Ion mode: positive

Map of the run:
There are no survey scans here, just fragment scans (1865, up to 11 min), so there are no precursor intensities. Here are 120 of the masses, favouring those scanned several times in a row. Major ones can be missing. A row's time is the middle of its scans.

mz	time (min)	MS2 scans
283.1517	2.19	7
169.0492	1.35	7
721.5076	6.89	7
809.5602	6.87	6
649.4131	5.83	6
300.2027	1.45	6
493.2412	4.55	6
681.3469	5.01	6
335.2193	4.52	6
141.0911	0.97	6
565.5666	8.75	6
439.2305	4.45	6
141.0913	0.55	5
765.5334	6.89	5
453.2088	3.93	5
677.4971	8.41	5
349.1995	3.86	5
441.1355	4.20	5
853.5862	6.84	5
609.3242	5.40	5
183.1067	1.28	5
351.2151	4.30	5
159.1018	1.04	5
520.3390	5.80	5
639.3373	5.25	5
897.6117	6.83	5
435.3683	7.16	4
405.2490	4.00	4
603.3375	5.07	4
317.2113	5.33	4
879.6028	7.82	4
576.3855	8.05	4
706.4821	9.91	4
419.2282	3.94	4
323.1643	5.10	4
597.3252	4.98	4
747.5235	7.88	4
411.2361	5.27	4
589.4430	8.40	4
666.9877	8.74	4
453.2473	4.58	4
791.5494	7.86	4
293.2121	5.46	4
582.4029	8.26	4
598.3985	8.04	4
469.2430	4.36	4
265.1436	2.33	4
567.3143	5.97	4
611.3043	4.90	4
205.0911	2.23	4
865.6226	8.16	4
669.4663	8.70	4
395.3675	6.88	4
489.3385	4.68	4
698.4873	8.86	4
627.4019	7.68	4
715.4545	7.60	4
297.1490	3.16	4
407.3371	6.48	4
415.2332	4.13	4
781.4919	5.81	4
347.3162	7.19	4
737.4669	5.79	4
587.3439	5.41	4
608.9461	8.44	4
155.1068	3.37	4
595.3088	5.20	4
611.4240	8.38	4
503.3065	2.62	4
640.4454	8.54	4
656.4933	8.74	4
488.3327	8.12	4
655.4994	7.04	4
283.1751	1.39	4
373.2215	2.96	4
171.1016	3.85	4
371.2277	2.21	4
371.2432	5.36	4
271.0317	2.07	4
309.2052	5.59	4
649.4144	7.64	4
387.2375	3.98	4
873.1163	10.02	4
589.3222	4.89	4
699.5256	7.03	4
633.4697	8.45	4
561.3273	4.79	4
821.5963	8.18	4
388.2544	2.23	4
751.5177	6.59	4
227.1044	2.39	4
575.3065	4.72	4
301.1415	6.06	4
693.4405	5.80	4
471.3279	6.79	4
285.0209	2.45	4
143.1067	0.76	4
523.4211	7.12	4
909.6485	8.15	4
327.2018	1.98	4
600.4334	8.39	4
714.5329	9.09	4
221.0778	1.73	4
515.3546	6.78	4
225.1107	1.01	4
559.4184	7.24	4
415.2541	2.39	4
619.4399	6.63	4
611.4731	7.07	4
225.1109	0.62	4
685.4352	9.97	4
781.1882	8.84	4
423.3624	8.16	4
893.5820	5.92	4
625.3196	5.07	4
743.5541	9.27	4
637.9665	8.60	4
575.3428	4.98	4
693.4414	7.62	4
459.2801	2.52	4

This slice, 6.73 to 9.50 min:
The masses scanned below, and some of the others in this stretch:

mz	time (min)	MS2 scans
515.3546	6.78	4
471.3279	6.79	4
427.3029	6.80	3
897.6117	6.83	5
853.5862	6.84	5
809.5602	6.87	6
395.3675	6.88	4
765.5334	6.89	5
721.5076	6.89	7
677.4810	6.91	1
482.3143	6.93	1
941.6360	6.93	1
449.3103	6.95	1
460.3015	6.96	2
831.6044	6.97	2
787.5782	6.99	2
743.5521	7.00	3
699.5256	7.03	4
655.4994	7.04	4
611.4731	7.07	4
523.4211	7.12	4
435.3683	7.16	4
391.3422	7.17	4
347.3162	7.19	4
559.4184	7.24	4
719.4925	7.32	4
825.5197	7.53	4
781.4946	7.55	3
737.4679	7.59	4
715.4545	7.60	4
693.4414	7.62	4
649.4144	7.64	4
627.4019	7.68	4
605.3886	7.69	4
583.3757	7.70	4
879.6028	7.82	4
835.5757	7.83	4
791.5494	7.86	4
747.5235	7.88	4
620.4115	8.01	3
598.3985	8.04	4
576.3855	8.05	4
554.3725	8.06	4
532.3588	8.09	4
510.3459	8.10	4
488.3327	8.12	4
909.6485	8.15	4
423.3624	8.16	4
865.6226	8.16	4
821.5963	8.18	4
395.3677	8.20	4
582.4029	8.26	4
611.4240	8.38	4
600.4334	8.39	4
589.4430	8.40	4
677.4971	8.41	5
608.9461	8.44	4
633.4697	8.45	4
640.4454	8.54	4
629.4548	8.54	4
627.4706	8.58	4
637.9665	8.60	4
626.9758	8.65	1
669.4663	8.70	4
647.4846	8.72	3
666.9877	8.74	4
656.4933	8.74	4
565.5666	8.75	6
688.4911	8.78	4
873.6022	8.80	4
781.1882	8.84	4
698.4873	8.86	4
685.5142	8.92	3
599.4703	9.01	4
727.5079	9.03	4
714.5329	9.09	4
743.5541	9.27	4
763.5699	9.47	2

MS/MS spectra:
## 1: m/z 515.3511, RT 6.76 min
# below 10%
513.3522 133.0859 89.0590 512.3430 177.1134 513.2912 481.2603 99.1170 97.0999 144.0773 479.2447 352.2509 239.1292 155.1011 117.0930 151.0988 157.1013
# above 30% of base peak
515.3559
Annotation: Small ions: 157.1013 C12H13+, 133.0859 C6H13O3+, 99.1170 C7H15+, 89.0590 C4H9O2+.

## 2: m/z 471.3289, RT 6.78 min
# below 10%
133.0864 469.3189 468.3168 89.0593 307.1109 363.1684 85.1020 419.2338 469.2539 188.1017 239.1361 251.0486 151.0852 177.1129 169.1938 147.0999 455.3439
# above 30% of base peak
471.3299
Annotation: Ion formula C24H48NaO7+; adduct and structure open. This ion alone may not settle the call.

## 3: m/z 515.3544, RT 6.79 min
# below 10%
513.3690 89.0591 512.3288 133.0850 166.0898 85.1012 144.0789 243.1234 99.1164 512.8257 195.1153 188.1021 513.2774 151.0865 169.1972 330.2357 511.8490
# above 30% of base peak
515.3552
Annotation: Ion formula probably C26H52NaO8+. This ion alone may not settle the call.

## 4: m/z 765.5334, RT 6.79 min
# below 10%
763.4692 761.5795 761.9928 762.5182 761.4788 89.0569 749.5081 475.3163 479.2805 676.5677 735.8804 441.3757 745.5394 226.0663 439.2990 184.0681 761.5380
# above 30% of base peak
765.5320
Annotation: Ion formula probably C38H78NaO13+. This ion alone may not settle the call.

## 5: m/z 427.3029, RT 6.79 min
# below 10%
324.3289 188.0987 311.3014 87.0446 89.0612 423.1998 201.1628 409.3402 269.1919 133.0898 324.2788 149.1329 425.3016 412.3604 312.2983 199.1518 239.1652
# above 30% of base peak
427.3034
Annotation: Ion formula probably C22H44NaO6+. This ion alone may not settle the call.

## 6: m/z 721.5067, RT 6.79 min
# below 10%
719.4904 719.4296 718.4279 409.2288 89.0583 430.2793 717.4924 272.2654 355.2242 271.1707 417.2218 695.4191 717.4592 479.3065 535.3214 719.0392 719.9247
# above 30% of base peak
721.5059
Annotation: Ion formula probably C36H74NaO12+. This ion alone may not settle the call.

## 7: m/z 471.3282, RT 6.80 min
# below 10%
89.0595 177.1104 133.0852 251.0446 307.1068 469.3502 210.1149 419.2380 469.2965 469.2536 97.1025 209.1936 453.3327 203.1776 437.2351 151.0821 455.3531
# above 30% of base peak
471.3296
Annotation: Ion formula probably C24H48NaO7+. This ion alone may not settle the call.

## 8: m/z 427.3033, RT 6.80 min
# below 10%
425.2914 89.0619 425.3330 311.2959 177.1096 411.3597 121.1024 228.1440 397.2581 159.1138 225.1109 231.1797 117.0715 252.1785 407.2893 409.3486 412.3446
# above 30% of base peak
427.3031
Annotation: Ion formula C22H44NaO6+; adduct and structure open. This ion alone may not settle the call.

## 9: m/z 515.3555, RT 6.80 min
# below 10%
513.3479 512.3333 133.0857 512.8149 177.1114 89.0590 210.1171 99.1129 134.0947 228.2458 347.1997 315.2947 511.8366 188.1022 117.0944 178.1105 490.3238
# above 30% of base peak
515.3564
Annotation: Ion formula probably C26H52NaO8+. This scan alone may not settle the call.

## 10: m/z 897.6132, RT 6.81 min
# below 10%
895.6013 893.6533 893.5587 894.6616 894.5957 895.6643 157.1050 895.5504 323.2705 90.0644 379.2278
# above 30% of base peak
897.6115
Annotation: Ion formula probably C44H90NaO16+. This ion alone may not settle the call.

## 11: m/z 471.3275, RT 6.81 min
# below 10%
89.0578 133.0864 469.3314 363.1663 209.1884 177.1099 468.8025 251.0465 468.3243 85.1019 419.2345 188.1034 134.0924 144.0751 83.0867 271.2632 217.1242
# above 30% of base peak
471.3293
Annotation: Ion formula probably C24H48NaO7+. This ion alone may not settle the call.

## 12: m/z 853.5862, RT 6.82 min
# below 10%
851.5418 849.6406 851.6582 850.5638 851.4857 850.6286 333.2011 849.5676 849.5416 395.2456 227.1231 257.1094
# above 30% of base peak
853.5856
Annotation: Ion formula probably C42H86NaO15+. This ion alone may not settle the call.

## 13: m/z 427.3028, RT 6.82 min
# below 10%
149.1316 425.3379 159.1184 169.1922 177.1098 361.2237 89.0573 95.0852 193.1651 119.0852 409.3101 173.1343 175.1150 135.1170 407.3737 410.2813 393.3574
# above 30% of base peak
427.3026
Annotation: Ion formula C22H44NaO6+; adduct and structure open. This ion alone may not settle the call.

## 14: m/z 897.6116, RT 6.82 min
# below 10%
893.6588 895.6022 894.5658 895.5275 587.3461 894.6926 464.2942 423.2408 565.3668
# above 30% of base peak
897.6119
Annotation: Ion formula probably C44H90NaO16+. This ion alone may not settle the call.

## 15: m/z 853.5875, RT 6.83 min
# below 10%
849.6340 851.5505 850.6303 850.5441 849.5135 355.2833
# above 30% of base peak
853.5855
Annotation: Ion formula probably C42H86NaO15+. This ion alone may not settle the call.

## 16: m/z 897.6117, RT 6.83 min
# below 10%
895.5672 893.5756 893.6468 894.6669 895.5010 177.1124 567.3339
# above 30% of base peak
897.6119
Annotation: Ion formula probably C44H90NaO16+. This ion alone may not settle the call.

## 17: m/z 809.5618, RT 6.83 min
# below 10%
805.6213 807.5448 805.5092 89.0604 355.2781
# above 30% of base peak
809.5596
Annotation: Ion formula probably C40H82NaO14+. This ion alone may not settle the call.

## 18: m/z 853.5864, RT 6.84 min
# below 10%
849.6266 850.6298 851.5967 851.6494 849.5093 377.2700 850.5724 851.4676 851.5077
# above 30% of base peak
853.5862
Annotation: Ion formula probably C42H86NaO15+. This ion alone may not settle the call.

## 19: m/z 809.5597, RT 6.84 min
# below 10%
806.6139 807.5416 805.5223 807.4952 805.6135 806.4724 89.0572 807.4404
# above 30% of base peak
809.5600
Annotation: Ion formula probably C43H83KN2O7P+. This ion alone may not settle the call.

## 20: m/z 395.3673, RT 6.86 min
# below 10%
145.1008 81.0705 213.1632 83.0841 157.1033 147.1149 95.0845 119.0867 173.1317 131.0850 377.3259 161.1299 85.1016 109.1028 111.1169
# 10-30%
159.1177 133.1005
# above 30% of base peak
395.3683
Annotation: Ion formula C29H47+; adduct and structure open. This scan alone may not settle the call.

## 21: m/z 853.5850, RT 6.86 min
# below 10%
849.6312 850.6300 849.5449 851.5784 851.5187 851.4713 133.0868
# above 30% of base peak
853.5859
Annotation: Ion formula probably C42H86NaO15+. This ion alone may not settle the call.

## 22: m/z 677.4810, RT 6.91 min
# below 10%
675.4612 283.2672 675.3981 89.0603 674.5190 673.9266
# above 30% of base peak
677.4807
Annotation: Ion formula probably C34H70NaO11+. This ion alone may not settle the call.

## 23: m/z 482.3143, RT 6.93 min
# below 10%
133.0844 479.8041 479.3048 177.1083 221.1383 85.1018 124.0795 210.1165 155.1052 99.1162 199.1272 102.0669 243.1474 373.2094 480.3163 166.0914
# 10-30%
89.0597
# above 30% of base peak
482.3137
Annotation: Small ions: 99.1162 C7H15+, 89.0597 C4H9O2+.

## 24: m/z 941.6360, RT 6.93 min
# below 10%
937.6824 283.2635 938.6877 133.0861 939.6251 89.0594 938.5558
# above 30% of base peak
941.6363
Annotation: Small ions: 133.0861 C6H13O3+, 89.0594 C4H9O2+.

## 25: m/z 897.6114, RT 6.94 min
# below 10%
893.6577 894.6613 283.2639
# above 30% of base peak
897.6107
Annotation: Ion formula probably C44H90NaO16+. This ion alone may not settle the call.

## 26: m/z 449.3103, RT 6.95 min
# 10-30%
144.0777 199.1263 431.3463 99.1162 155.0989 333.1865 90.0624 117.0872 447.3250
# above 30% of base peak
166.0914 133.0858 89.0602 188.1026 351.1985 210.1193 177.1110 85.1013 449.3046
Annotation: Small ions: 133.0858 C6H13O3+, 99.1162 C7H15+, 89.0602 C4H9O2+, 85.1013 C6H13+.

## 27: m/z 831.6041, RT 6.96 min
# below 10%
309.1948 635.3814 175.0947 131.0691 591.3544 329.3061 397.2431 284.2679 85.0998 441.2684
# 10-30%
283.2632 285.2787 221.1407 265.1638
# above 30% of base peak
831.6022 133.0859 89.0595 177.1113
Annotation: Ion formula probably C42H87O15+.
Fragment ions:
  89.0595 C4H9O2+
  131.0691 C6H11O3+
  133.0859 C6H13O3+
  177.1113 C8H17O4+
  265.1638 C12H25O6+
  283.2632 C18H35O2+
  285.2787 C18H37O2+
  397.2431 C18H37O9+
  441.2684 C20H41O10+
  635.3814 C28H59O15+
  831.6022 precursor
Possible structures for C42H86O15 [M+H]+ (probability):
  0.38 CCCCCCCCCCCCCCOCCOCCOCCOCCOCCOCCOCCOCCOCCOCCOCCOCCOCCOCCO
  0.62 none of these

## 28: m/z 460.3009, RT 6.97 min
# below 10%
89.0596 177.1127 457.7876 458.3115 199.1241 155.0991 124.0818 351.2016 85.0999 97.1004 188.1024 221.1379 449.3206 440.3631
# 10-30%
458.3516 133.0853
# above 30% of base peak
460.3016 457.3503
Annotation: Small ions: 97.1004 C7H13+, 89.0596 C4H9O2+.

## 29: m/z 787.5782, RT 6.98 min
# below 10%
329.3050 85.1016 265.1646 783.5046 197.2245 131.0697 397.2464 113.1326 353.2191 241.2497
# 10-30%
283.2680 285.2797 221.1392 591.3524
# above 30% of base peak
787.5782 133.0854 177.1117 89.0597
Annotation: C40H83O14+; most likely C40H82O14 as [M+H]+. No structure assigned. Class: Organooxygen compounds.
Fragment ions:
  85.1016 C6H13+
  89.0597 C4H9O2+
  113.1326 C8H17+
  131.0697 C6H11O3+
  133.0854 C6H13O3+
  177.1117 C8H17O4+
  265.1646 C12H25O6+
  329.3050 C20H41O3+
  787.5782 precursor
Possible structures for C40H82O14 [M+H]+ (probability):
  0.35 CCCCCCCCCCCCCCOCCOCCOCCOCCOCCOCCOCCOCCOCCOCCOCCOCCOCCO
  0.65 none of these

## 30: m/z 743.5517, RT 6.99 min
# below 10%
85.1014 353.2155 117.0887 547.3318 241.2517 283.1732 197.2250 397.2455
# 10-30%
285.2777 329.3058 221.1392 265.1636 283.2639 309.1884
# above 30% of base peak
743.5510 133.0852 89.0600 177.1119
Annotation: C38H79O13+; most likely C38H78O13 as [M+H]+. No structure assigned. Class: Organooxygen compounds.
Fragment ions:
  85.1014 C6H13+
  89.0600 C4H9O2+
  133.0852 C6H13O3+
  177.1119 C8H17O4+
  241.2517 C16H33O+
  265.1636 C12H25O6+
  283.2639 C18H35O2+
  285.2777 C18H37O2+
  329.3058 C20H41O3+
  353.2155 C16H33O8+
  547.3318 C24H51O13+
  743.5510 precursor
Possible structures for C38H78O13 [M+H]+ (probability):
  0.46 CCCCCCCCCCCCCCOCCOCCOCCOCCOCCOCCOCCOCCOCCOCCOCCOCCO
  0.54 none of these

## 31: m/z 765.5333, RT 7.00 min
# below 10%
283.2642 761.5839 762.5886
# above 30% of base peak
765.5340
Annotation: Ion formula probably C38H78NaO13+. This ion alone may not settle the call.

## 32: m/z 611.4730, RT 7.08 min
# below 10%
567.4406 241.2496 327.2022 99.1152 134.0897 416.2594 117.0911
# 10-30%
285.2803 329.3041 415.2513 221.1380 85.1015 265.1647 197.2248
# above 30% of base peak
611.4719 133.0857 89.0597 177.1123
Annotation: Likely CCCCCCCCCCCCCCOCCOCCOCCOCCOCCOCCOCCOCCOCCO or a close isomer (C32H66O10, [M+H]+). Class: Organooxygen compounds.
Fragment ions:
  85.1015 C6H13+
  89.0597 C4H9O2+
  117.0911 C6H13O2+
  133.0857 C6H13O3+
  177.1123 C8H17O4+
  221.1380 C10H21O5+
  265.1647 C12H25O6+
  327.2022 C14H31O8+
  329.3041 C20H41O3+
  415.2513 C18H39O10+
  611.4719 precursor

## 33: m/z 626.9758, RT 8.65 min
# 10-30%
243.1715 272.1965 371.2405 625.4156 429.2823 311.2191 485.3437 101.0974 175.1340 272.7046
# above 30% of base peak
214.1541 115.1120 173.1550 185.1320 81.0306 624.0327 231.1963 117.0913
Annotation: Small ions: 117.0913 C6H13O2+, 115.1120 C7H15O+.

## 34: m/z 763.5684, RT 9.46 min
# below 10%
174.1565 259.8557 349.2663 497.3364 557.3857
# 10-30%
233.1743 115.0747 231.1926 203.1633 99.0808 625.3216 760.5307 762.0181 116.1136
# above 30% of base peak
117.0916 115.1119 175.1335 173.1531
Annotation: Small ions: 115.1119 C7H15O+, 99.0808 C6H11O+.

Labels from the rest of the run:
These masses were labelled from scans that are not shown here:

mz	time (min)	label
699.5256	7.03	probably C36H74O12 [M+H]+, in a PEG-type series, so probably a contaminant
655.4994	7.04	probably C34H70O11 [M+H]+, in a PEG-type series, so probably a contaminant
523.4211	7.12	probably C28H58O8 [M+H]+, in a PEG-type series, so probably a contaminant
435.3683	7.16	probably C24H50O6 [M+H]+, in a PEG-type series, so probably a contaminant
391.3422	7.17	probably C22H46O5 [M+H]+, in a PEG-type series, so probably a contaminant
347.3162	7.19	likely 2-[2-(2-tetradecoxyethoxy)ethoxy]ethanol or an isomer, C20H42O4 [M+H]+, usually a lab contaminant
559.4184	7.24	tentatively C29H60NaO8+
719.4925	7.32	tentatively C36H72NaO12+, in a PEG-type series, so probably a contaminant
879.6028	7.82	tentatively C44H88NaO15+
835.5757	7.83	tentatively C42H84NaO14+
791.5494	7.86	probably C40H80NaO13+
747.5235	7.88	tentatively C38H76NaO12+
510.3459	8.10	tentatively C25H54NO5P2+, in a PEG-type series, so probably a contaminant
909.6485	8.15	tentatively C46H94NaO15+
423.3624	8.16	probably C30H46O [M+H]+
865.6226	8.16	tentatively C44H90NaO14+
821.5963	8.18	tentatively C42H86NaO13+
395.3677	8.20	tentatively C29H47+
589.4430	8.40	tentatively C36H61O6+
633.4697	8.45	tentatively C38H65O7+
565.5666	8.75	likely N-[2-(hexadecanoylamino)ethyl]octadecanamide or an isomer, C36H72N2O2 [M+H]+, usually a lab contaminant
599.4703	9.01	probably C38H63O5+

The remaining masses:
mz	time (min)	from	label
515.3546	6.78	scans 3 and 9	tentatively C26H52NaO8+, in a PEG-type series, so probably a contaminant
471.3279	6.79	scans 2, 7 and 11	probably C24H48NaO7+, in a PEG-type series, so probably a contaminant
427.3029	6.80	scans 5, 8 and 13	tentatively C22H44NaO6+, in a PEG-type series, so probably a contaminant
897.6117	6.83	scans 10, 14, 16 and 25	tentatively C44H90NaO16+
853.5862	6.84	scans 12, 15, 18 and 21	tentatively C42H86NaO15+
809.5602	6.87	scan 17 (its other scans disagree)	tentatively C40H82NaO14+
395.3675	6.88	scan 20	probably C29H47+
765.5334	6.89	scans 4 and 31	tentatively C38H78NaO13+
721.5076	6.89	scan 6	tentatively C36H74NaO12+
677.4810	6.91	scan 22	tentatively C34H70NaO11+
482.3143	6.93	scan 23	unlabelled
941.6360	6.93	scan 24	unlabelled
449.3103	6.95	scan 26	unlabelled
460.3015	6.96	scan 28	unlabelled
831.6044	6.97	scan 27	tentatively C42H87O15+, in a PEG-type series, so probably a contaminant
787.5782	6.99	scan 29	probably C40H82O14 [M+H]+, in a PEG-type series, so probably a contaminant
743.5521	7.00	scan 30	probably C38H78O13 [M+H]+, in a PEG-type series, so probably a contaminant
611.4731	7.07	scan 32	likely CCCCCCCCCCCCCCOCCOCCOCCOCCOCCOCCOCCOCCOCCO or an isomer, C32H66O10 [M+H]+, usually a lab contaminant
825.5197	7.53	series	probably an ethoxylated polymer, in a series with steps of C2H4O
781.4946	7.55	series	probably an ethoxylated polymer, in a series with steps of C2H4O
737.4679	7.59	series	probably an ethoxylated polymer, in a series with steps of C2H4O
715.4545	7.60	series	probably an ethoxylated polymer, in a series with steps of C2H4O
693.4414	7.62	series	probably an ethoxylated polymer, in a series with steps of C2H4O
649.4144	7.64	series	probably an ethoxylated polymer, in a series with steps of C2H4O
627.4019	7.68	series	probably an ethoxylated polymer, in a series with steps of C2H4O
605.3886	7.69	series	probably an ethoxylated polymer, in a series with steps of C2H4O
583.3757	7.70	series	probably an ethoxylated polymer, in a series with steps of C2H4O
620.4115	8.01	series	probably an ethoxylated polymer, in a series with steps of C2H4O
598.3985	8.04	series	probably an ethoxylated polymer, in a series with steps of C2H4O
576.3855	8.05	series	probably an ethoxylated polymer, in a series with steps of C2H4O
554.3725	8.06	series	probably an ethoxylated polymer, in a series with steps of C2H4O
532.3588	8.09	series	probably an ethoxylated polymer, in a series with steps of C2H4O
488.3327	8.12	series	probably an ethoxylated polymer, in a series with steps of C2H4O
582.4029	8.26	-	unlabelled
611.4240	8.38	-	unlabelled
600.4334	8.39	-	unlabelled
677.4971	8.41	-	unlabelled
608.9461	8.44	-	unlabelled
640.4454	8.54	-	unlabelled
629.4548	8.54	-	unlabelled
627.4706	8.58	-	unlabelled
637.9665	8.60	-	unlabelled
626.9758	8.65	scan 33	unlabelled
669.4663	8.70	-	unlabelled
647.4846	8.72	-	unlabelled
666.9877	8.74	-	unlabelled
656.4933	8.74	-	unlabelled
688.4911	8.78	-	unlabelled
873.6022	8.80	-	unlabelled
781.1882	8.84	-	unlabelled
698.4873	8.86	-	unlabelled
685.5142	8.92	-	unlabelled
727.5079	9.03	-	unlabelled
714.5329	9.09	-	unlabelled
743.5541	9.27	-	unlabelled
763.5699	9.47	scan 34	unlabelled